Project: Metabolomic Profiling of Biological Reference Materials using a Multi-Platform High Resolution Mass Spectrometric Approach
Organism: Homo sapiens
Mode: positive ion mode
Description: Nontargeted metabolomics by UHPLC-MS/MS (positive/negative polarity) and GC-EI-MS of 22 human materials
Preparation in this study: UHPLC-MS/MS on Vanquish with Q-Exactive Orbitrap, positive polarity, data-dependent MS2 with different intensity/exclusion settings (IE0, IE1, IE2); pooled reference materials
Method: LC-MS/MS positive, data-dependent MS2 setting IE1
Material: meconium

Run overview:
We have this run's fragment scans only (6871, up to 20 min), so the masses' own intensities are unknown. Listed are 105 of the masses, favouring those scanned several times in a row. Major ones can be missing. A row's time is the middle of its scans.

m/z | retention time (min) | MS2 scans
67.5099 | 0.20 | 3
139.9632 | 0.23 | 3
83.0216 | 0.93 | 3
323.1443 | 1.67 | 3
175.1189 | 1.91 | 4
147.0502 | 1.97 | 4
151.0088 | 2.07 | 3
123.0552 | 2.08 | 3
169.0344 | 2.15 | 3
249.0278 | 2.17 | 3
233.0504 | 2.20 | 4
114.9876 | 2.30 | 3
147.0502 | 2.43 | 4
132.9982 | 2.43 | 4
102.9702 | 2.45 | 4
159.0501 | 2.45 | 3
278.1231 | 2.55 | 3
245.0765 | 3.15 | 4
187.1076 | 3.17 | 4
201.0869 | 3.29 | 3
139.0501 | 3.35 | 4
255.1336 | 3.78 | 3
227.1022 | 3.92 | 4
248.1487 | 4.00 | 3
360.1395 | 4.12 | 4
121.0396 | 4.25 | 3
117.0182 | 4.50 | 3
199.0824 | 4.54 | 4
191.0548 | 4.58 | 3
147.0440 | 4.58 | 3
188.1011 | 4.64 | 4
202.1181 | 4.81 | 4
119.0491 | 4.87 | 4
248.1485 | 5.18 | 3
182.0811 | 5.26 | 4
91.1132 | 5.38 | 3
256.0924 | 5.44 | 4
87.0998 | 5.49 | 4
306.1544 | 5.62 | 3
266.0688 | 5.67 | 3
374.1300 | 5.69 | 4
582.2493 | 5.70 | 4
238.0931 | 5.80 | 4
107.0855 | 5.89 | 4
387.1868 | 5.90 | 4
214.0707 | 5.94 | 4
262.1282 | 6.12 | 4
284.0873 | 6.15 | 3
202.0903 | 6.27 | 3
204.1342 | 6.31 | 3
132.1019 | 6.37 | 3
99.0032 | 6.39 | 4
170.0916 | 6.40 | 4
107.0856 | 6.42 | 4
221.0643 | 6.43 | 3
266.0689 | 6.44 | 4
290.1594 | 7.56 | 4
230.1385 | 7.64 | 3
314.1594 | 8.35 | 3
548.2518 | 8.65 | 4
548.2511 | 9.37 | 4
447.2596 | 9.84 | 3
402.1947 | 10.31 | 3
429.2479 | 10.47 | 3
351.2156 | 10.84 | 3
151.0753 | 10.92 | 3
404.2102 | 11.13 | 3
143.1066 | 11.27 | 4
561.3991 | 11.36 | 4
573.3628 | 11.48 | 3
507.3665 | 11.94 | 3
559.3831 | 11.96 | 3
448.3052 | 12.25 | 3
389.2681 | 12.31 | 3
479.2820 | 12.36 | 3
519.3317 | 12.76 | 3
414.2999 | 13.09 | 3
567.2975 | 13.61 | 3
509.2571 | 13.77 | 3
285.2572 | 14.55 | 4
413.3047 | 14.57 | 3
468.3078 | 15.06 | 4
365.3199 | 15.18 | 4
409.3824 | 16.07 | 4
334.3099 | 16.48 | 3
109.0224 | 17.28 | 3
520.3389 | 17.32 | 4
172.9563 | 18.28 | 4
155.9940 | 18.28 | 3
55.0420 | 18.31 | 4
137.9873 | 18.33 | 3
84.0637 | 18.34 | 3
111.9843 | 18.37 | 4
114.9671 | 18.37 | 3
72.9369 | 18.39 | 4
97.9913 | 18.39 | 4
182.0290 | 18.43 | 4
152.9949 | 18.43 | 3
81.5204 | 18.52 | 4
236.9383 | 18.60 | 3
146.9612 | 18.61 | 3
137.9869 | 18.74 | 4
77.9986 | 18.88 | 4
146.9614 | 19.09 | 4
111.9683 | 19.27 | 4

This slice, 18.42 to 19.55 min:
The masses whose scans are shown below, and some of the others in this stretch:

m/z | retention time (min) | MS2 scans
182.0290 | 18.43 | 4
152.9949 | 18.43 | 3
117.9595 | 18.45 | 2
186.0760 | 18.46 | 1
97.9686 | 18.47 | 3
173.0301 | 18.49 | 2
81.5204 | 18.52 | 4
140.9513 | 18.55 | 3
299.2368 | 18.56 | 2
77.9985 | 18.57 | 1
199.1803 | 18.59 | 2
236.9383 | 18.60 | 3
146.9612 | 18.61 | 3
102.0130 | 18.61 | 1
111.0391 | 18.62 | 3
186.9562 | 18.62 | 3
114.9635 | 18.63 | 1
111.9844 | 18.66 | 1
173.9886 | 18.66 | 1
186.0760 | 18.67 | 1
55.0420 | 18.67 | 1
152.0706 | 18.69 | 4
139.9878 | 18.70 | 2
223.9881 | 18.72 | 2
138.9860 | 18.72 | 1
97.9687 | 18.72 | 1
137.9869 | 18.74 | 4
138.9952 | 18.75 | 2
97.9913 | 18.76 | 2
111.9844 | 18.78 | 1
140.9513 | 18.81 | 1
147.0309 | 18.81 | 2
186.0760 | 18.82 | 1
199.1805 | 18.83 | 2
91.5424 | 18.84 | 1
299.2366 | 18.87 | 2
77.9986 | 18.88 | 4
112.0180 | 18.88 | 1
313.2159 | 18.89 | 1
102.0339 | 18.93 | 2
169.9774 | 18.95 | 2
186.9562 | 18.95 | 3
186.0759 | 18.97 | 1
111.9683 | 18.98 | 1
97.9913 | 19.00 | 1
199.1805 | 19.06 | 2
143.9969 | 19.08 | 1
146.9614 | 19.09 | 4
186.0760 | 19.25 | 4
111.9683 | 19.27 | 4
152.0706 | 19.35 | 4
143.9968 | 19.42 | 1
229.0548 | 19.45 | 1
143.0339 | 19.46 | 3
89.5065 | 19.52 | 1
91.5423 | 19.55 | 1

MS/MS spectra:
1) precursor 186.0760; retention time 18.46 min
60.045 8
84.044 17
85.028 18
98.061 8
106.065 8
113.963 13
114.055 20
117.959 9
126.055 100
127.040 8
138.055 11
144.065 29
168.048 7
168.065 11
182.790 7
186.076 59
Composition C8H12NO4+; not identified further.
Peak formulas, by exact mass:
- m/z 60.045 C2H6NO+
- m/z 84.044 C4H6NO+
- m/z 85.028 C4H5O2+
- m/z 98.061 C5H8NO+ loss of C3H4O3
- m/z 106.065 C7H8N+ loss of CH4O4
- m/z 114.055 C5H8NO2+ loss of C3H4O2
- m/z 126.055 C6H8NO2+ loss of C2H4O2
- m/z 127.040 C6H7O3+ loss of C2H5NO
- m/z 138.055 C7H8NO2+ loss of CH4O2
- m/z 144.065 C6H10NO3+ loss of C2H2O
- m/z 168.065 C8H10NO3+ loss of H2O
- m/z 186.076 C8H12NO4+ (precursor)
Structure candidates for C8H13NO5 [M+H-H2O]+, most likely first:
- 0.11 CC1=NC2C(O1)OC(CO)C(O)C2O
- 0.04 2-Acetamidoglucal, CC(=O)NC1=COC(CO)C(O)C1O
- 0.04 CC(=O)NC1C2OCC(O2)C(O)C1O
- 0.81 other

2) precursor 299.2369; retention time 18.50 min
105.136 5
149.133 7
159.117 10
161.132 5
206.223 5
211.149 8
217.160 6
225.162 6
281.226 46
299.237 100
Composition C21H31O+; not identified further.
Peak formulas, by exact mass:
- m/z 149.133 C11H17+
- m/z 159.117 C12H15+
- m/z 161.132 C12H17+
- m/z 211.149 C16H19+ loss of C5H12O
- m/z 281.226 C21H29+ loss of H2O
- m/z 299.237 C21H31O+ (precursor)
Structure candidates, most likely first:
- 0.20 CC(=O)C1CCC2C3CC=C4C=CCCC4(C)C3CCC12C as [M+H]+
- 0.04 pregnenolone, CC(=O)C1CCC2C3CC=C4CC(O)CCC4(C)C3CCC12C as [M+H-H2O]+
- 0.03 C=C1CCC2CCC3C4CCC(=O)C4(C)CCC3C2(C)C1=C as [M+H]+
- 0.73 other

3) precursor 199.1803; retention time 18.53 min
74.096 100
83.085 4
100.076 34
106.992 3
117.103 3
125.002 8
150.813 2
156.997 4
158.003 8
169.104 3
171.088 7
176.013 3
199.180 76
Ion C11H23N2O+, likely [M+H]+ of C11H22N2O; structure open. Likely class: Organic carbonic acids and derivatives.
Peak formulas, by exact mass:
- m/z 74.096 C4H12N+
- m/z 100.076 C5H10NO+ loss of C6H13N
- m/z 199.180 C11H23N2O+ (precursor)
Structure candidates for C11H22N2O [M+H]+, most likely first:
- 0.18 3-cyclohexyl-1,1-diethylurea, CCN(CC)C(=O)NC1CCCCC1
- 0.04 3-(cyclopentylmethyl)-1,1-diethylurea, CCN(CC)C(=O)NCC1CCCC1
- 0.78 other

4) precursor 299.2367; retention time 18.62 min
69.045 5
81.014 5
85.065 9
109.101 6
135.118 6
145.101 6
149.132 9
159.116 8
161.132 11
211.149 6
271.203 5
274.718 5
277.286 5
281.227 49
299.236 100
[M+H-H2O]+ of C21H32O2; best candidate, uncertain: 5beta-pregnan-3,20-dione, CC(=O)C1CCC2C3CCC4CC(=O)CCC4(C)C3CCC12C.
Peak formulas, by exact mass:
- m/z 85.065 C5H9O+
- m/z 109.101 C8H13+
- m/z 135.118 C10H15+
- m/z 145.101 C11H13+
- m/z 149.132 C11H17+
- m/z 159.116 C12H15+
- m/z 161.132 C12H17+
- m/z 211.149 C16H19+ loss of C5H12O
- m/z 281.227 C21H29+ loss of H2O
- m/z 299.236 C21H31O+ (precursor)
Structure candidates, most likely first:
- 0.51 5beta-pregnan-3,20-dione, CC(=O)C1CCC2C3CCC4CC(=O)CCC4(C)C3CCC12C as [M+H-H2O]+
- 0.11 CC(=O)C1CCC2C3CC=C4C=CCCC4(C)C3CCC12C as [M+H]+
- 0.05 CC(=O)C1CCC2C3CC=C4CCCC(O)C4(C)C3CCC12C as [M+H-H2O]+
- 0.33 other

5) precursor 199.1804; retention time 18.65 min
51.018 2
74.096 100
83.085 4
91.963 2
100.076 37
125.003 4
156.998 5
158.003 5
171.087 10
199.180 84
Ion C11H23N2O+, likely [M+H]+ of C11H22N2O; structure open.
Peak formulas, by exact mass:
- m/z 74.096 C4H12N+
- m/z 100.076 C5H10NO+ loss of C6H13N
- m/z 199.180 C11H23N2O+ (precursor)
Structure candidates for C11H22N2O [M+H]+, most likely first:
- 0.18 3-cyclohexyl-1,1-diethylurea, CCN(CC)C(=O)NC1CCCCC1
- 0.04 3-(cyclopentylmethyl)-1,1-diethylurea, CCN(CC)C(=O)NCC1CCCC1
- 0.78 other

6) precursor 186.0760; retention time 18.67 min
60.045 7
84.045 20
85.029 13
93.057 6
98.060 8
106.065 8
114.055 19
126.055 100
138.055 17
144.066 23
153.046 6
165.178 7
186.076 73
Composition C8H12NO4+; not identified further.
Peak formulas, by exact mass:
- m/z 60.045 C2H6NO+
- m/z 84.045 C4H6NO+
- m/z 85.029 C4H5O2+
- m/z 98.060 C5H8NO+ loss of C3H4O3
- m/z 106.065 C7H8N+ loss of CH4O4
- m/z 114.055 C5H8NO2+ loss of C3H4O2
- m/z 126.055 C6H8NO2+ loss of C2H4O2
- m/z 138.055 C7H8NO2+ loss of CH4O2
- m/z 144.066 C6H10NO3+ loss of C2H2O
- m/z 186.076 C8H12NO4+ (precursor)
Structure candidates for C8H13NO5 [M+H-H2O]+, most likely first:
- 0.11 CC1=NC2C(O1)OC(CO)C(O)C2O
- 0.04 2-Acetamidoglucal, CC(=O)NC1=COC(CO)C(O)C1O
- 0.04 CC(=O)NC1C2OCC(O2)C(O)C1O
- 0.81 other

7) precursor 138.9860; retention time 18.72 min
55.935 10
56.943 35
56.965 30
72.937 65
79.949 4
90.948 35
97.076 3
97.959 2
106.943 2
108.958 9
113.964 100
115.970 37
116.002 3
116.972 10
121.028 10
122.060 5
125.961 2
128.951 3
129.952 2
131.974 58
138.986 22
Reads as inorganic or metal-containing ion.

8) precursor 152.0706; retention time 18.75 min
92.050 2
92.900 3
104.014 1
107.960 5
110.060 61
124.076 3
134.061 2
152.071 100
Composition C8H10NO2+; not identified further.
Peak formulas, by exact mass:
- m/z 110.060 C6H8NO+ loss of C2H2O
- m/z 124.076 C7H10NO+ loss of CO
- m/z 152.071 C8H10NO2+ (precursor)

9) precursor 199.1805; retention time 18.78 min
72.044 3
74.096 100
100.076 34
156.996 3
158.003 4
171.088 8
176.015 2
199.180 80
Ion C11H23N2O+, likely [M+H]+ of C11H22N2O; structure open.
Peak formulas, by exact mass:
- m/z 74.096 C4H12N+
- m/z 100.076 C5H10NO+ loss of C6H13N
- m/z 199.180 C11H23N2O+ (precursor)
Structure candidates for C11H22N2O [M+H]+, most likely first:
- 0.18 3-cyclohexyl-1,1-diethylurea, CCN(CC)C(=O)NC1CCCCC1
- 0.04 3-(cyclopentylmethyl)-1,1-diethylurea, CCN(CC)C(=O)NCC1CCCC1
- 0.78 other

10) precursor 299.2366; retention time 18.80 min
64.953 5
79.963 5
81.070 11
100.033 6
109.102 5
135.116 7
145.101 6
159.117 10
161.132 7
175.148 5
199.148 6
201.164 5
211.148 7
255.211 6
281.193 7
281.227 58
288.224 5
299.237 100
Composition C21H31O+; not identified further.
Peak formulas, by exact mass:
- m/z 81.070 C6H9+
- m/z 109.102 C8H13+
- m/z 135.116 C10H15+
- m/z 145.101 C11H13+
- m/z 159.117 C12H15+
- m/z 161.132 C12H17+
- m/z 175.148 C13H19+
- m/z 199.148 C15H19+
- m/z 201.164 C15H21+ loss of C6H10O
- m/z 211.148 C16H19+ loss of C5H12O
- m/z 255.211 C19H27+ loss of C2H4O
- m/z 281.227 C21H29+ loss of H2O
- m/z 299.237 C21H31O+ (precursor)

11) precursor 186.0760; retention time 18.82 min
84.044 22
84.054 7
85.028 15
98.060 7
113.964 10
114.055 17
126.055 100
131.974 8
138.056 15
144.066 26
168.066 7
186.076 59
Composition C8H12NO4+; not identified further.
Peak formulas, by exact mass:
- m/z 84.044 C4H6NO+
- m/z 85.028 C4H5O2+
- m/z 98.060 C5H8NO+ loss of C3H4O3
- m/z 114.055 C5H8NO2+ loss of C3H4O2
- m/z 126.055 C6H8NO2+ loss of C2H4O2
- m/z 138.056 C7H8NO2+ loss of CH4O2
- m/z 144.066 C6H10NO3+ loss of C2H2O
- m/z 168.066 C8H10NO3+ loss of H2O
- m/z 186.076 C8H12NO4+ (precursor)
Structure candidates for C8H13NO5 [M+H-H2O]+, most likely first:
- 0.11 CC1=NC2C(O1)OC(CO)C(O)C2O
- 0.04 2-Acetamidoglucal, CC(=O)NC1=COC(CO)C(O)C1O
- 0.04 CC(=O)NC1C2OCC(O2)C(O)C1O
- 0.81 other

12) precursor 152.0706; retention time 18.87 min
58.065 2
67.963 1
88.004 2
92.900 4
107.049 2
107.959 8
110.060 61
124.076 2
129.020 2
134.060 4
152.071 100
Composition C8H10NO2+; not identified further.
Peak formulas, by exact mass:
- m/z 110.060 C6H8NO+ loss of C2H2O
- m/z 134.060 C8H8NO+ loss of H2O
- m/z 152.071 C8H10NO2+ (precursor)

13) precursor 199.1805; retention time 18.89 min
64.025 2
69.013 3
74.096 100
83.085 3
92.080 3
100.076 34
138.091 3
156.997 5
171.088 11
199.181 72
Ion C11H23N2O+, likely [M+H]+ of C11H22N2O; structure open.
Peak formulas, by exact mass:
- m/z 74.096 C4H12N+
- m/z 100.076 C5H10NO+ loss of C6H13N
- m/z 199.181 C11H23N2O+ (precursor)
Structure candidates for C11H22N2O [M+H]+, most likely first:
- 0.18 3-cyclohexyl-1,1-diethylurea, CCN(CC)C(=O)NC1CCCCC1
- 0.04 3-(cyclopentylmethyl)-1,1-diethylurea, CCN(CC)C(=O)NCC1CCCC1
- 0.78 other

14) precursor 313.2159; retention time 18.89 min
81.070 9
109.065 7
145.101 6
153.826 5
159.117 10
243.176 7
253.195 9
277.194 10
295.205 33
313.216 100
Composition C21H29O2+; not identified further. Likely class: Steroids and steroid derivatives.
Peak formulas, by exact mass:
- m/z 81.070 C6H9+
- m/z 109.065 C7H9O+
- m/z 145.101 C11H13+
- m/z 159.117 C12H15+
- m/z 253.195 C19H25+ loss of C2H4O2
- m/z 277.194 C21H25+ loss of 2 H2O
- m/z 295.205 C21H27O+ loss of H2O
- m/z 313.216 C21H29O2+ (precursor)

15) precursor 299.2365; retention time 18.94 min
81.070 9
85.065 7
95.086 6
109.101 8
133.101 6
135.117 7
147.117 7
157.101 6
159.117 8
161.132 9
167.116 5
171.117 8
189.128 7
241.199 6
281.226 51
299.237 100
Composition C21H31O+; not identified further.
Peak formulas, by exact mass:
- m/z 81.070 C6H9+
- m/z 85.065 C5H9O+
- m/z 95.086 C7H11+
- m/z 109.101 C8H13+
- m/z 133.101 C10H13+
- m/z 135.117 C10H15+
- m/z 147.117 C11H15+
- m/z 157.101 C12H13+
- m/z 159.117 C12H15+
- m/z 161.132 C12H17+
- m/z 171.117 C13H15+
- m/z 189.128 C13H17O+
- m/z 281.226 C21H29+ loss of H2O
- m/z 299.237 C21H31O+ (precursor)

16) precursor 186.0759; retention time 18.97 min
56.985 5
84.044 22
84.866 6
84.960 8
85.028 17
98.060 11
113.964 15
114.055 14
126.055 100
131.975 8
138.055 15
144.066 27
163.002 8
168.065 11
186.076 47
Composition C8H12NO4+; not identified further.
Peak formulas, by exact mass:
- m/z 84.044 C4H6NO+
- m/z 85.028 C4H5O2+
- m/z 98.060 C5H8NO+ loss of C3H4O3
- m/z 114.055 C5H8NO2+ loss of C3H4O2
- m/z 126.055 C6H8NO2+ loss of C2H4O2
- m/z 138.055 C7H8NO2+ loss of CH4O2
- m/z 144.066 C6H10NO3+ loss of C2H2O
- m/z 168.065 C8H10NO3+ loss of H2O
- m/z 186.076 C8H12NO4+ (precursor)
Structure candidates for C8H13NO5 [M+H-H2O]+, most likely first:
- 0.11 CC1=NC2C(O1)OC(CO)C(O)C2O
- 0.04 2-Acetamidoglucal, CC(=O)NC1=COC(CO)C(O)C1O
- 0.04 CC(=O)NC1C2OCC(O2)C(O)C1O
- 0.81 other

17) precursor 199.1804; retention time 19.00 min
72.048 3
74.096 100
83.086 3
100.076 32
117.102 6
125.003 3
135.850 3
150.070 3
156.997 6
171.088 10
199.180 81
Ion C11H23N2O+, likely [M+H]+ of C11H22N2O; structure open.
Peak formulas, by exact mass:
- m/z 74.096 C4H12N+
- m/z 100.076 C5H10NO+ loss of C6H13N
- m/z 117.102 C5H13N2O+ loss of C6H10
- m/z 199.180 C11H23N2O+ (precursor)
Structure candidates for C11H22N2O [M+H]+, most likely first:
- 0.18 3-cyclohexyl-1,1-diethylurea, CCN(CC)C(=O)NC1CCCCC1
- 0.04 3-(cyclopentylmethyl)-1,1-diethylurea, CCN(CC)C(=O)NCC1CCCC1
- 0.78 other

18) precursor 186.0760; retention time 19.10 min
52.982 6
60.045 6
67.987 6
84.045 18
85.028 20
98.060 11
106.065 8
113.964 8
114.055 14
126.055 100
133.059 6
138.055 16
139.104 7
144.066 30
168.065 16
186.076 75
Composition C8H12NO4+; not identified further.
Peak formulas, by exact mass:
- m/z 60.045 C2H6NO+
- m/z 84.045 C4H6NO+
- m/z 85.028 C4H5O2+
- m/z 98.060 C5H8NO+ loss of C3H4O3
- m/z 106.065 C7H8N+ loss of CH4O4
- m/z 114.055 C5H8NO2+ loss of C3H4O2
- m/z 126.055 C6H8NO2+ loss of C2H4O2
- m/z 138.055 C7H8NO2+ loss of CH4O2
- m/z 144.066 C6H10NO3+ loss of C2H2O
- m/z 168.065 C8H10NO3+ loss of H2O
- m/z 186.076 C8H12NO4+ (precursor)
Structure candidates for C8H13NO5 [M+H-H2O]+, most likely first:
- 0.11 CC1=NC2C(O1)OC(CO)C(O)C2O
- 0.04 2-Acetamidoglucal, CC(=O)NC1=COC(CO)C(O)C1O
- 0.04 CC(=O)NC1C2OCC(O2)C(O)C1O
- 0.81 other

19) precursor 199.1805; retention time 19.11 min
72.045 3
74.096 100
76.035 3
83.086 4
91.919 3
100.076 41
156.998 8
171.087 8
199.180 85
Ion C11H23N2O+, likely [M+H]+ of C11H22N2O; structure open. Likely class: Organic carbonic acids and derivatives.
Peak formulas, by exact mass:
- m/z 74.096 C4H12N+
- m/z 83.086 C6H11+
- m/z 100.076 C5H10NO+ loss of C6H13N
- m/z 199.180 C11H23N2O+ (precursor)
Structure candidates for C11H22N2O [M+H]+, most likely first:
- 0.18 3-cyclohexyl-1,1-diethylurea, CCN(CC)C(=O)NC1CCCCC1
- 0.04 3-(cyclopentylmethyl)-1,1-diethylurea, CCN(CC)C(=O)NCC1CCCC1
- 0.78 other

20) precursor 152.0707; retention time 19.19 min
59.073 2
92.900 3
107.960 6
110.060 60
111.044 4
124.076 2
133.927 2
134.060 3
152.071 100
Composition C8H10NO2+; not identified further.
Peak formulas, by exact mass:
- m/z 110.060 C6H8NO+ loss of C2H2O
- m/z 111.044 C6H7O2+ loss of C2H3N
- m/z 134.060 C8H8NO+ loss of H2O
- m/z 152.071 C8H10NO2+ (precursor)

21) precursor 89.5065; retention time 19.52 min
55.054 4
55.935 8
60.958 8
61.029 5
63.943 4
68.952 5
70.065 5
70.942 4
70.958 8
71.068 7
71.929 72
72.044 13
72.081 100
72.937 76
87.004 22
No formula scored well. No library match.

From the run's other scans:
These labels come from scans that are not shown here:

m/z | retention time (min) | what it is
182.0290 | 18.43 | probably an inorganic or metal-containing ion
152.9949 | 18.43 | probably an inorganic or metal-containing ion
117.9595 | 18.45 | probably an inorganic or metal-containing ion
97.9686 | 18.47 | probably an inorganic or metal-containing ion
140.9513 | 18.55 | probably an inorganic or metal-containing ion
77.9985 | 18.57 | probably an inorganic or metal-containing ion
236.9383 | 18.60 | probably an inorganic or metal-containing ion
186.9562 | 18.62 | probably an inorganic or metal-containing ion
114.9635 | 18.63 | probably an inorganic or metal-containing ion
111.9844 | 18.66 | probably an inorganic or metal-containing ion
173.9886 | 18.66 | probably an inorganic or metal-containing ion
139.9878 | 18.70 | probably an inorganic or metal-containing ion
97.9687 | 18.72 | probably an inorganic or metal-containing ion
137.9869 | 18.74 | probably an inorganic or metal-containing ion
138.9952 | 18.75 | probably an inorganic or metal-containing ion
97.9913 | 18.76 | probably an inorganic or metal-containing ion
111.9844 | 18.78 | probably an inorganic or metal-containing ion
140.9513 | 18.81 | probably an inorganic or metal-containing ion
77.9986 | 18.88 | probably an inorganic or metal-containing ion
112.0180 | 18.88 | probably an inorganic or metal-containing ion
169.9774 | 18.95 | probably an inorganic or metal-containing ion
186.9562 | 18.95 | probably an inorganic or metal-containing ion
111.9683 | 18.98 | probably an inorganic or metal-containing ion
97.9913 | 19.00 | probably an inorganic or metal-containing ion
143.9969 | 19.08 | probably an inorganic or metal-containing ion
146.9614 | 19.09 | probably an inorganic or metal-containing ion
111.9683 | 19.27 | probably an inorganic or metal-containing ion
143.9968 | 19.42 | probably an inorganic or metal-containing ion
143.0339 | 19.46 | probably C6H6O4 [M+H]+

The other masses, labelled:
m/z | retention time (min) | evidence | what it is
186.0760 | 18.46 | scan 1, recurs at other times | C8H12NO4+ (perhaps background, or a peak's tail)
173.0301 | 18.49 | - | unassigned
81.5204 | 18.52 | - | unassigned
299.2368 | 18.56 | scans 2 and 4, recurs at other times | tentatively 5beta-pregnan-3,20-dione, C21H32O2 [M+H-H2O]+ (perhaps background, or a peak's tail)
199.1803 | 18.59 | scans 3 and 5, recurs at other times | probably C11H22N2O [M+H]+ (perhaps background, or a peak's tail)
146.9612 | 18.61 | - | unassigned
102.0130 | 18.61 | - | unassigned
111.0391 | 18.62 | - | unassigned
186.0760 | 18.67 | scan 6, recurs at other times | C8H12NO4+ (perhaps background, or a peak's tail)
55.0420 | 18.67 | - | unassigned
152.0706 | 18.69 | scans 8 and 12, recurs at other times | C8H10NO2+ (perhaps background, or a peak's tail)
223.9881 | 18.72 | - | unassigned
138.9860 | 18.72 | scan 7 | probably an inorganic or metal-containing ion
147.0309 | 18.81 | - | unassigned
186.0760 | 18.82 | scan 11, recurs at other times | C8H12NO4+ (perhaps background, or a peak's tail)
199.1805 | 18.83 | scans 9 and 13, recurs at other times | probably C11H22N2O [M+H]+ (perhaps background, or a peak's tail)
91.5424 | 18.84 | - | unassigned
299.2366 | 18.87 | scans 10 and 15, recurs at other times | C21H31O+ (perhaps background, or a peak's tail)
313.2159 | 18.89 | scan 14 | C21H29O2+
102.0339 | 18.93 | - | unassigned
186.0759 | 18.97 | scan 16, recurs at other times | C8H12NO4+ (perhaps background, or a peak's tail)
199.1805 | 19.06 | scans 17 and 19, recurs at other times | probably C11H22N2O [M+H]+ (perhaps background, or a peak's tail)
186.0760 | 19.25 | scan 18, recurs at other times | C8H12NO4+ (perhaps background, or a peak's tail)
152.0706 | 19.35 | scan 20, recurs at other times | C8H10NO2+ (perhaps background, or a peak's tail)
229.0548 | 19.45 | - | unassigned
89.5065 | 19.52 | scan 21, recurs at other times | unassigned (perhaps background, or a peak's tail)
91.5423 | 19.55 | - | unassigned